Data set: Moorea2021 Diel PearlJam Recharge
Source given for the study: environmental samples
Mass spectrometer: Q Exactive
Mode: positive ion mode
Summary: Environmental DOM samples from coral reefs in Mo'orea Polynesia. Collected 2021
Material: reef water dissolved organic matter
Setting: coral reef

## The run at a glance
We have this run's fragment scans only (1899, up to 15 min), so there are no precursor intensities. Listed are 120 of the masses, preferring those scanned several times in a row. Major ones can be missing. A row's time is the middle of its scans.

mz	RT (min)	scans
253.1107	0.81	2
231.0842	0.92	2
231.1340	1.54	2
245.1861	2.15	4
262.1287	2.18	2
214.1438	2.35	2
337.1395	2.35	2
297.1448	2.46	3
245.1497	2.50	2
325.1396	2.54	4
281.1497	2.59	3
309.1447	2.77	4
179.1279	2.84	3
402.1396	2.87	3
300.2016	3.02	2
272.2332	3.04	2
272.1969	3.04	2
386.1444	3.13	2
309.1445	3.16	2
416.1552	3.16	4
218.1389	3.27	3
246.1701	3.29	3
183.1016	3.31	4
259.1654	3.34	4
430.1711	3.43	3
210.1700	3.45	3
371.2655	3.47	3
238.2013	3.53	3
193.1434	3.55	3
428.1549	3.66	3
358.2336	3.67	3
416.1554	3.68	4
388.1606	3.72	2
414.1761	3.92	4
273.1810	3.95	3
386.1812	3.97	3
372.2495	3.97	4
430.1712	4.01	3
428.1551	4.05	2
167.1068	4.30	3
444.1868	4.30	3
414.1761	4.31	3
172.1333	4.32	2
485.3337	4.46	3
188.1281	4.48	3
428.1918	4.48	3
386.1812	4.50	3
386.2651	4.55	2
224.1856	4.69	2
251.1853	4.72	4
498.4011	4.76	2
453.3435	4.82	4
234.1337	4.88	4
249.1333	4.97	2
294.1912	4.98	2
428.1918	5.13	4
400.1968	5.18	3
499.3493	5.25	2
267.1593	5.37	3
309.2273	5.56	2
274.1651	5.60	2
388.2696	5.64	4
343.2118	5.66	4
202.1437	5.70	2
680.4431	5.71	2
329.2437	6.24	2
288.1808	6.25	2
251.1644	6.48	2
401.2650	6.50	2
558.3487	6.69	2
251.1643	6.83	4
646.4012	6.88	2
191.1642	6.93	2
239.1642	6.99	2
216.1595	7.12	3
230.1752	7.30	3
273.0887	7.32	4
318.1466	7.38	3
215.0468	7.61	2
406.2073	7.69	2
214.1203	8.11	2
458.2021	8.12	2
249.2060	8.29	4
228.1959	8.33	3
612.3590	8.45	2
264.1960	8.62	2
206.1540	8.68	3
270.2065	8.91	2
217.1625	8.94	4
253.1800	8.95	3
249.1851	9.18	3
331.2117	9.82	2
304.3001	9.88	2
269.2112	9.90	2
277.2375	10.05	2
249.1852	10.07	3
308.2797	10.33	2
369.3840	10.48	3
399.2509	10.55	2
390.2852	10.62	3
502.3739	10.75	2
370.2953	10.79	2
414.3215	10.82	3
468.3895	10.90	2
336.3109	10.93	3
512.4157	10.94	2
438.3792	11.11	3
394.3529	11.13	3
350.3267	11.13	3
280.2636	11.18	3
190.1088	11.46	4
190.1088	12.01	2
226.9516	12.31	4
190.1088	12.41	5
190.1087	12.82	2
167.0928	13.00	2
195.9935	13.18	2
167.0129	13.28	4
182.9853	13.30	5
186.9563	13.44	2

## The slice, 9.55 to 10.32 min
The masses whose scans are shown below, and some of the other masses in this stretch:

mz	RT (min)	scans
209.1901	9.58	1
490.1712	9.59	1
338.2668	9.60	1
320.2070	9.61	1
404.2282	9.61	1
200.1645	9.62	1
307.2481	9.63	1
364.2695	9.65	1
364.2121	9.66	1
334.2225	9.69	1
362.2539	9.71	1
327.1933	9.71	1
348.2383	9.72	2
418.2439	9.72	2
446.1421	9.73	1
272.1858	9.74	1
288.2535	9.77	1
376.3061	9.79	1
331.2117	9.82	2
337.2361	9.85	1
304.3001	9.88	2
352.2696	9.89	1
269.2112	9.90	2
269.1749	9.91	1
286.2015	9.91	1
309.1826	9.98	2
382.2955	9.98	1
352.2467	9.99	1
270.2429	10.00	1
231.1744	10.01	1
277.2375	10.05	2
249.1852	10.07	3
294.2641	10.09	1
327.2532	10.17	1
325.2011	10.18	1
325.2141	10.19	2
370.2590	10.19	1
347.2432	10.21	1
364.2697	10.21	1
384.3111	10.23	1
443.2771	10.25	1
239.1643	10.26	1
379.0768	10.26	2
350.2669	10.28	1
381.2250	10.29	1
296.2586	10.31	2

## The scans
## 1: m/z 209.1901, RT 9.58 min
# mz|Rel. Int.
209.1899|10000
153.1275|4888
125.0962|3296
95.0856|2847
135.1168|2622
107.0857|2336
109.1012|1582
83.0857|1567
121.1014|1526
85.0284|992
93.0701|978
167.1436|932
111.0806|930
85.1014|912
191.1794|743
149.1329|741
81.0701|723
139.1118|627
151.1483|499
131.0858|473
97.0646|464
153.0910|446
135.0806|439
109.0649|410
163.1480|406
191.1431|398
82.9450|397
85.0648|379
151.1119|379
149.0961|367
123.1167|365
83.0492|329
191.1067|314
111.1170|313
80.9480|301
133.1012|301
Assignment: Peaks explained: 153.1275 C10H17O+, 125.0962 C8H13O+, 95.0856 C7H11+. The ion is C14H25O+. (p = 1.00)

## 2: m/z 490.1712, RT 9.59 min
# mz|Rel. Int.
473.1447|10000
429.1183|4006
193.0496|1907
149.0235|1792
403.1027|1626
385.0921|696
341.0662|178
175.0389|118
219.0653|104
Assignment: Fragments: 473.1447 C24H25O10+, 429.1183 C22H21O9+, 193.0496 C10H9O4+. Ion C24H28NO10+, likely [M+NH4]+ of C24H24O10; structure open. (p = 0.98).
Chance of each structure for C24H24O10 [M+NH4]+: 0.22 O=C1OCCOCCOC(=O)c2ccc(cc2)C(=O)OCCOCCOC(=O)c2ccc1cc2; 0.13 O=C1OCCOCCOC(=O)c2cccc(c2)C(=O)OCCOCCOC(=O)c2cccc1c2; 0.05 O=C1OCCOCCOC(=O)c2ccccc2C(=O)OCCOCCOC(=O)c2ccccc21; 0.60 something else

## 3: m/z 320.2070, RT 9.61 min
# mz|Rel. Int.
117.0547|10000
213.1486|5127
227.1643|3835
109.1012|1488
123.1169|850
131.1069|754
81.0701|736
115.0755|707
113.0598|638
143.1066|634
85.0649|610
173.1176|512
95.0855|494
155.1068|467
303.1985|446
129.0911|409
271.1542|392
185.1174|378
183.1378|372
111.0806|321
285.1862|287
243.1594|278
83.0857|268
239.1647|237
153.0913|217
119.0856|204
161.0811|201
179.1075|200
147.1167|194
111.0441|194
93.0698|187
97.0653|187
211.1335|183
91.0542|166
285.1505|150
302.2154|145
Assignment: Assigned ions: 227.1643 C13H23O3+, 213.1486 C12H21O3+, 117.0547 C5H9O3+. Ion C15H30NO6+, likely [M+NH4]+ of C15H26O6; structure open. (p = 0.93)

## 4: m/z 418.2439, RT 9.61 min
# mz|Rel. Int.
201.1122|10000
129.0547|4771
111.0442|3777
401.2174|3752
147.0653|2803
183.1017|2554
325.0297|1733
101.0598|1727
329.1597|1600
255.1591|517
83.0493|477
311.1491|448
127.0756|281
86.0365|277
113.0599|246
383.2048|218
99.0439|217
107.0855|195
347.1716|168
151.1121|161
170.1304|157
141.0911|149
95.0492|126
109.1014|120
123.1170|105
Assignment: Assigned ions: 201.1122 C10H17O4+, 129.0547 C6H9O3+. The ion is C20H36NO8+. (p = 1.00)

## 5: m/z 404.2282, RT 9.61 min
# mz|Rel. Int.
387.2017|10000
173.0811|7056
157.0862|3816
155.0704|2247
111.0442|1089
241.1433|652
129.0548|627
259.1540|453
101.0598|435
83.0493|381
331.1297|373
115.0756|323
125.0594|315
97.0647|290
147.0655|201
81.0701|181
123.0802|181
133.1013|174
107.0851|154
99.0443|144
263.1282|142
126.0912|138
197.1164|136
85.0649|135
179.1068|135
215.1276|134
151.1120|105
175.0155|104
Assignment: Peaks explained: 387.2017 C19H31O8+, 241.1433 C13H21O4+, 173.0811 C8H13O4+, 157.0862 C8H13O3+, 155.0704 C8H11O3+, 111.0442 C6H7O2+. Ion C19H34NO8+, likely [M+NH4]+ of C19H30O8; structure open. (p = 0.97). Class: Carboxylic acids and derivatives.
Chance of each structure for C19H30O8 [M+NH4]+: 0.43 CC1(C)COC(=O)CCCCC(=O)OCCOC(=O)CCCCC(=O)OC1; 0.57 something else

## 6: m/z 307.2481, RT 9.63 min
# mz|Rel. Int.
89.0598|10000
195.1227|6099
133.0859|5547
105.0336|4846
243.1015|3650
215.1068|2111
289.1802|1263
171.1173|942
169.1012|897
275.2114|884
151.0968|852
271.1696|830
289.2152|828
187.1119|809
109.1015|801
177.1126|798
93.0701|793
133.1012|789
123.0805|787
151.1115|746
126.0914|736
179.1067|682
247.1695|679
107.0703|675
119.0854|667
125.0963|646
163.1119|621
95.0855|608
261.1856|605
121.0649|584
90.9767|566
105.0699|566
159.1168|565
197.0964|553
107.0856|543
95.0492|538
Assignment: Fragment formulas: 195.1227 C8H19O5+, 177.1126 C8H17O4+, 151.0968 C6H15O4+, 133.0859 C6H13O3+, 109.1015 C8H13+, 89.0598 C4H9O2+. Ion C16H35O5+, likely [M+H]+ of C16H34O5; structure open. (p = 0.99). Class: Organooxygen compounds.
Chance of each structure for C16H34O5 [M+H]+: 0.21 CCCCCCCCOCCOCCOCCOCCO; 0.79 something else

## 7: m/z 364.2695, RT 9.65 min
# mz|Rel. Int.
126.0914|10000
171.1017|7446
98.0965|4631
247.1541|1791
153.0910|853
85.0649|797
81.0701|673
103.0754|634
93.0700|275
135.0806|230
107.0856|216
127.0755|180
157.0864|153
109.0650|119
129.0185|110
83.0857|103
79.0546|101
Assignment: Best ion formula, uncertain: C18H38NO6+. (p = 0.63)

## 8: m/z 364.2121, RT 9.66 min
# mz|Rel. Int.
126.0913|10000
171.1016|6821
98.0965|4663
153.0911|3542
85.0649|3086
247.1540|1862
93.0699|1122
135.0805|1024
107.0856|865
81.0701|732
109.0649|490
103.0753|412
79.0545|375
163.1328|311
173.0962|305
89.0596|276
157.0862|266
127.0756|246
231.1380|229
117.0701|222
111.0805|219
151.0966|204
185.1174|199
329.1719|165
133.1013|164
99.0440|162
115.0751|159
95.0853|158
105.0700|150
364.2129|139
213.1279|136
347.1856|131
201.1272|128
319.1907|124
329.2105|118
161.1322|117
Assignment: Assigned product ions: 171.1016 C9H15O3+, 153.0911 C9H13O2+. The ion is C20H30NO5+. (p = 0.97)

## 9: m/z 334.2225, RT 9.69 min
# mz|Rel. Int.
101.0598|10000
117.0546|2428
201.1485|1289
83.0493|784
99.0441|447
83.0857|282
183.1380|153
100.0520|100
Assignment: Peaks explained: 201.1485 C11H21O3+, 117.0546 C5H9O3+, 101.0598 C5H9O2+, 99.0441 C5H7O2+, 83.0493 C5H7O+. The ion is C16H32NO6+. (p = 0.95)

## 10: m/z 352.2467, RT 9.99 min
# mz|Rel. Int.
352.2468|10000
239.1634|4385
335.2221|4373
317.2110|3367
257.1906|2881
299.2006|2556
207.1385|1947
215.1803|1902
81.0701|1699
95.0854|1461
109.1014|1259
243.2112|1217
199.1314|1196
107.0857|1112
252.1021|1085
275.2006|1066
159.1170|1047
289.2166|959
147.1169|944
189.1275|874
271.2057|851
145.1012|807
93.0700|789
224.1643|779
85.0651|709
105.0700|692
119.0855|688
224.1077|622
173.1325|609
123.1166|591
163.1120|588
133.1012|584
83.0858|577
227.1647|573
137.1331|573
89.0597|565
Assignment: Fragments: 335.2221 C20H31O4+, 317.2110 C20H29O3+, 299.2006 C20H27O2+, 257.1906 C18H25O+, 215.1803 C16H23+, 207.1385 C13H19O2+. Best ion formula, uncertain: C20H34NO4+. (p = 0.72)

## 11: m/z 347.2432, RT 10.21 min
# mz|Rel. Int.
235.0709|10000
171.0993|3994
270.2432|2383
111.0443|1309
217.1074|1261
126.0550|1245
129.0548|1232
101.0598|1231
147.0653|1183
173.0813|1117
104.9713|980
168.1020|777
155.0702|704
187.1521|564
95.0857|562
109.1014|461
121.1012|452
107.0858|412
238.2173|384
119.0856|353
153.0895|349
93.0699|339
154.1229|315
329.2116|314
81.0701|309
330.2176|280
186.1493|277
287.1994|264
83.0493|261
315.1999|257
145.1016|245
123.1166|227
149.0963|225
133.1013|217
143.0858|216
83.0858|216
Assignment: The ion is C18H35O6+. A better scan would help confirm this. Some main peaks are unassigned, so the spectrum may be mixed.

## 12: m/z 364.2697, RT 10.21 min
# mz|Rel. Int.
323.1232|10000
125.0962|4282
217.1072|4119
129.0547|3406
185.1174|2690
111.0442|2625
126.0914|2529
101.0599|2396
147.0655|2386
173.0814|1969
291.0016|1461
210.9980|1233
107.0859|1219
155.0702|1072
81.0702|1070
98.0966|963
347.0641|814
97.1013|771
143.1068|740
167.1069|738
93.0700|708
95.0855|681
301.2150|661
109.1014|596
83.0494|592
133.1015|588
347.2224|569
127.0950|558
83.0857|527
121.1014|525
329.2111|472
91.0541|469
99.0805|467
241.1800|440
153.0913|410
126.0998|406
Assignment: Fragment formulas: 185.1174 C10H17O3+, 129.0547 C6H9O3+, 125.0962 C8H13O+. Best ion formula, uncertain: C18H38NO6+. (p = 0.54)

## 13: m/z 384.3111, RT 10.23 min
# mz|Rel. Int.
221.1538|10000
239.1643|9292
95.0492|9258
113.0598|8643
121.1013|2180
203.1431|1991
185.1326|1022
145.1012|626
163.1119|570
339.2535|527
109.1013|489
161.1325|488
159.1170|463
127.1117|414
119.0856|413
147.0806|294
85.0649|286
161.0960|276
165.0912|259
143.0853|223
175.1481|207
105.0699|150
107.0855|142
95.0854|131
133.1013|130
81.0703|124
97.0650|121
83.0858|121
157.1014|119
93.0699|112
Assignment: Best ion formula, uncertain: C22H42NO4+. The call may need more than this one scan. (p = 0.66)

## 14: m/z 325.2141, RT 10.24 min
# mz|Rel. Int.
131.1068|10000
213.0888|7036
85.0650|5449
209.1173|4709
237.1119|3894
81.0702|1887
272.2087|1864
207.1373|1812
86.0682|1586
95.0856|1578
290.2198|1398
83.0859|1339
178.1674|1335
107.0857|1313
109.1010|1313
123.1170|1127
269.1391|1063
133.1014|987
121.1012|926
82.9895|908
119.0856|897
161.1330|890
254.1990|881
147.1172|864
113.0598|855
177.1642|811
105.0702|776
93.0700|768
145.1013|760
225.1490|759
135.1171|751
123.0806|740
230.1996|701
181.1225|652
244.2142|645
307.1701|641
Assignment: Best ion formula, uncertain: C15H34O5P+. A better scan would help confirm this. (p = 0.77)

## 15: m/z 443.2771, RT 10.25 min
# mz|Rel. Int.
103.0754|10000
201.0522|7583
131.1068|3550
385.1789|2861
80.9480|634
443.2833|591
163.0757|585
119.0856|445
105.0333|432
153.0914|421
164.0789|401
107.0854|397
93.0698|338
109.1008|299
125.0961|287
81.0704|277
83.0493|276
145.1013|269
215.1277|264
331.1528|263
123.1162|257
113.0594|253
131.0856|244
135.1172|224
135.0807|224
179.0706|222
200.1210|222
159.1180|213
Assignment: Assigned product ions: 201.0522 C5H14O6P+, 131.1068 C7H15O2+, 103.0754 C5H11O2+. Best ion formula, uncertain: C20H44O8P+. (p = 0.54)

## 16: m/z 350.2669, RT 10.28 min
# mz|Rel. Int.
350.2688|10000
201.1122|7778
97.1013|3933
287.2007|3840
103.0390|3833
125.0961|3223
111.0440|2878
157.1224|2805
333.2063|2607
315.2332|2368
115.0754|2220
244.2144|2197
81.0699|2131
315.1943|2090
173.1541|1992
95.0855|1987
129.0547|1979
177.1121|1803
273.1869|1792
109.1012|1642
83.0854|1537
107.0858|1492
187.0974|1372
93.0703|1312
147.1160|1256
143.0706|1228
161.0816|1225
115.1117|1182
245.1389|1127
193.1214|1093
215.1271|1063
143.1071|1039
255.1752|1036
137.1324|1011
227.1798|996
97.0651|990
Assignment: Best ion formula, uncertain: C19H37NNaO3+. Another ion of the same compound would help confirm this. (p = 0.89)

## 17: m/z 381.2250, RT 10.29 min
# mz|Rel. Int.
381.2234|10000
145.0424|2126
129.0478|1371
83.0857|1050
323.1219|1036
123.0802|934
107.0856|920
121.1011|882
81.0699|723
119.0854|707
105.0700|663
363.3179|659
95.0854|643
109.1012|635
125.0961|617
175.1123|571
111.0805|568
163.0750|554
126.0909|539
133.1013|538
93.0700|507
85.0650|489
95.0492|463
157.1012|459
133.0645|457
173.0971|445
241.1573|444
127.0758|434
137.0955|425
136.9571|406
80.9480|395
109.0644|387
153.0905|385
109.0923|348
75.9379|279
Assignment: Ion C19H34NaO6+, likely [M+Na]+ of C19H34O6; structure open. Another ion of the same compound would help confirm this. (p = 0.93)

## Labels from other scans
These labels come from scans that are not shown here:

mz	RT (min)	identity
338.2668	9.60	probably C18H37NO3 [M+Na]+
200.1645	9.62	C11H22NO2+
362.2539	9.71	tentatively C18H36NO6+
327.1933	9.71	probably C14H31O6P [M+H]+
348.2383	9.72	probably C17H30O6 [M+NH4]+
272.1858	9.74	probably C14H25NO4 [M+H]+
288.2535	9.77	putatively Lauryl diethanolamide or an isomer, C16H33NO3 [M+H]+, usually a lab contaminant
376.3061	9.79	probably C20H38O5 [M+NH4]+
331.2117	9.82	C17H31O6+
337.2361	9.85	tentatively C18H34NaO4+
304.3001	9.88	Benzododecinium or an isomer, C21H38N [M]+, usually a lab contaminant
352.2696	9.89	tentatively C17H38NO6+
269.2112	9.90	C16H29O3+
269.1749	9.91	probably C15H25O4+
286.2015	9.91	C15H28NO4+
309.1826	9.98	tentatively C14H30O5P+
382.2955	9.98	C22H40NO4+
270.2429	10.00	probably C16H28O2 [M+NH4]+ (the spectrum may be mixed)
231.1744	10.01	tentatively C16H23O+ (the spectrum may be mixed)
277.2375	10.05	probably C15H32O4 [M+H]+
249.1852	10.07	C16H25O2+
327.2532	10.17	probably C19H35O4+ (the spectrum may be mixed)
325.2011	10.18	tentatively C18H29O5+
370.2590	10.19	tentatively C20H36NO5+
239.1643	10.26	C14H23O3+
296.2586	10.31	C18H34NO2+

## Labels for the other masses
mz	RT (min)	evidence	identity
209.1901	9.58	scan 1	C14H25O+
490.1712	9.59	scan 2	probably C24H24O10 [M+NH4]+
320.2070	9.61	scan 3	probably C15H26O6 [M+NH4]+
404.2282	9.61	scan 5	probably C19H30O8 [M+NH4]+
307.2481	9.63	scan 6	probably C16H34O5 [M+H]+
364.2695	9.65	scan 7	tentatively C18H38NO6+
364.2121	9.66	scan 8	C20H30NO5+
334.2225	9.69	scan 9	C16H32NO6+
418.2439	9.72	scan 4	C20H36NO8+
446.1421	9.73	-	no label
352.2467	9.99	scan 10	tentatively C20H34NO4+
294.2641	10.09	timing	probably [M+NH4]+ of the molecule that gives 277.2375 (C15H32O4)
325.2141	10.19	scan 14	tentatively C15H34O5P+
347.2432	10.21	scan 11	probably C18H35O6+ (the spectrum may be mixed)
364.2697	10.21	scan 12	tentatively C18H38NO6+
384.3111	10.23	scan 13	tentatively C22H42NO4+
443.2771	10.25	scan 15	tentatively C20H44O8P+
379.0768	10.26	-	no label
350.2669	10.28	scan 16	tentatively C19H37NNaO3+
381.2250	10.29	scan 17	probably C19H34O6 [M+Na]+

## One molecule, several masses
- At 10.05 min, 2 masses probably come from one molecule, C15H32O4: 277.2375 [M+H]+ and 294.2641 [M+NH4]+.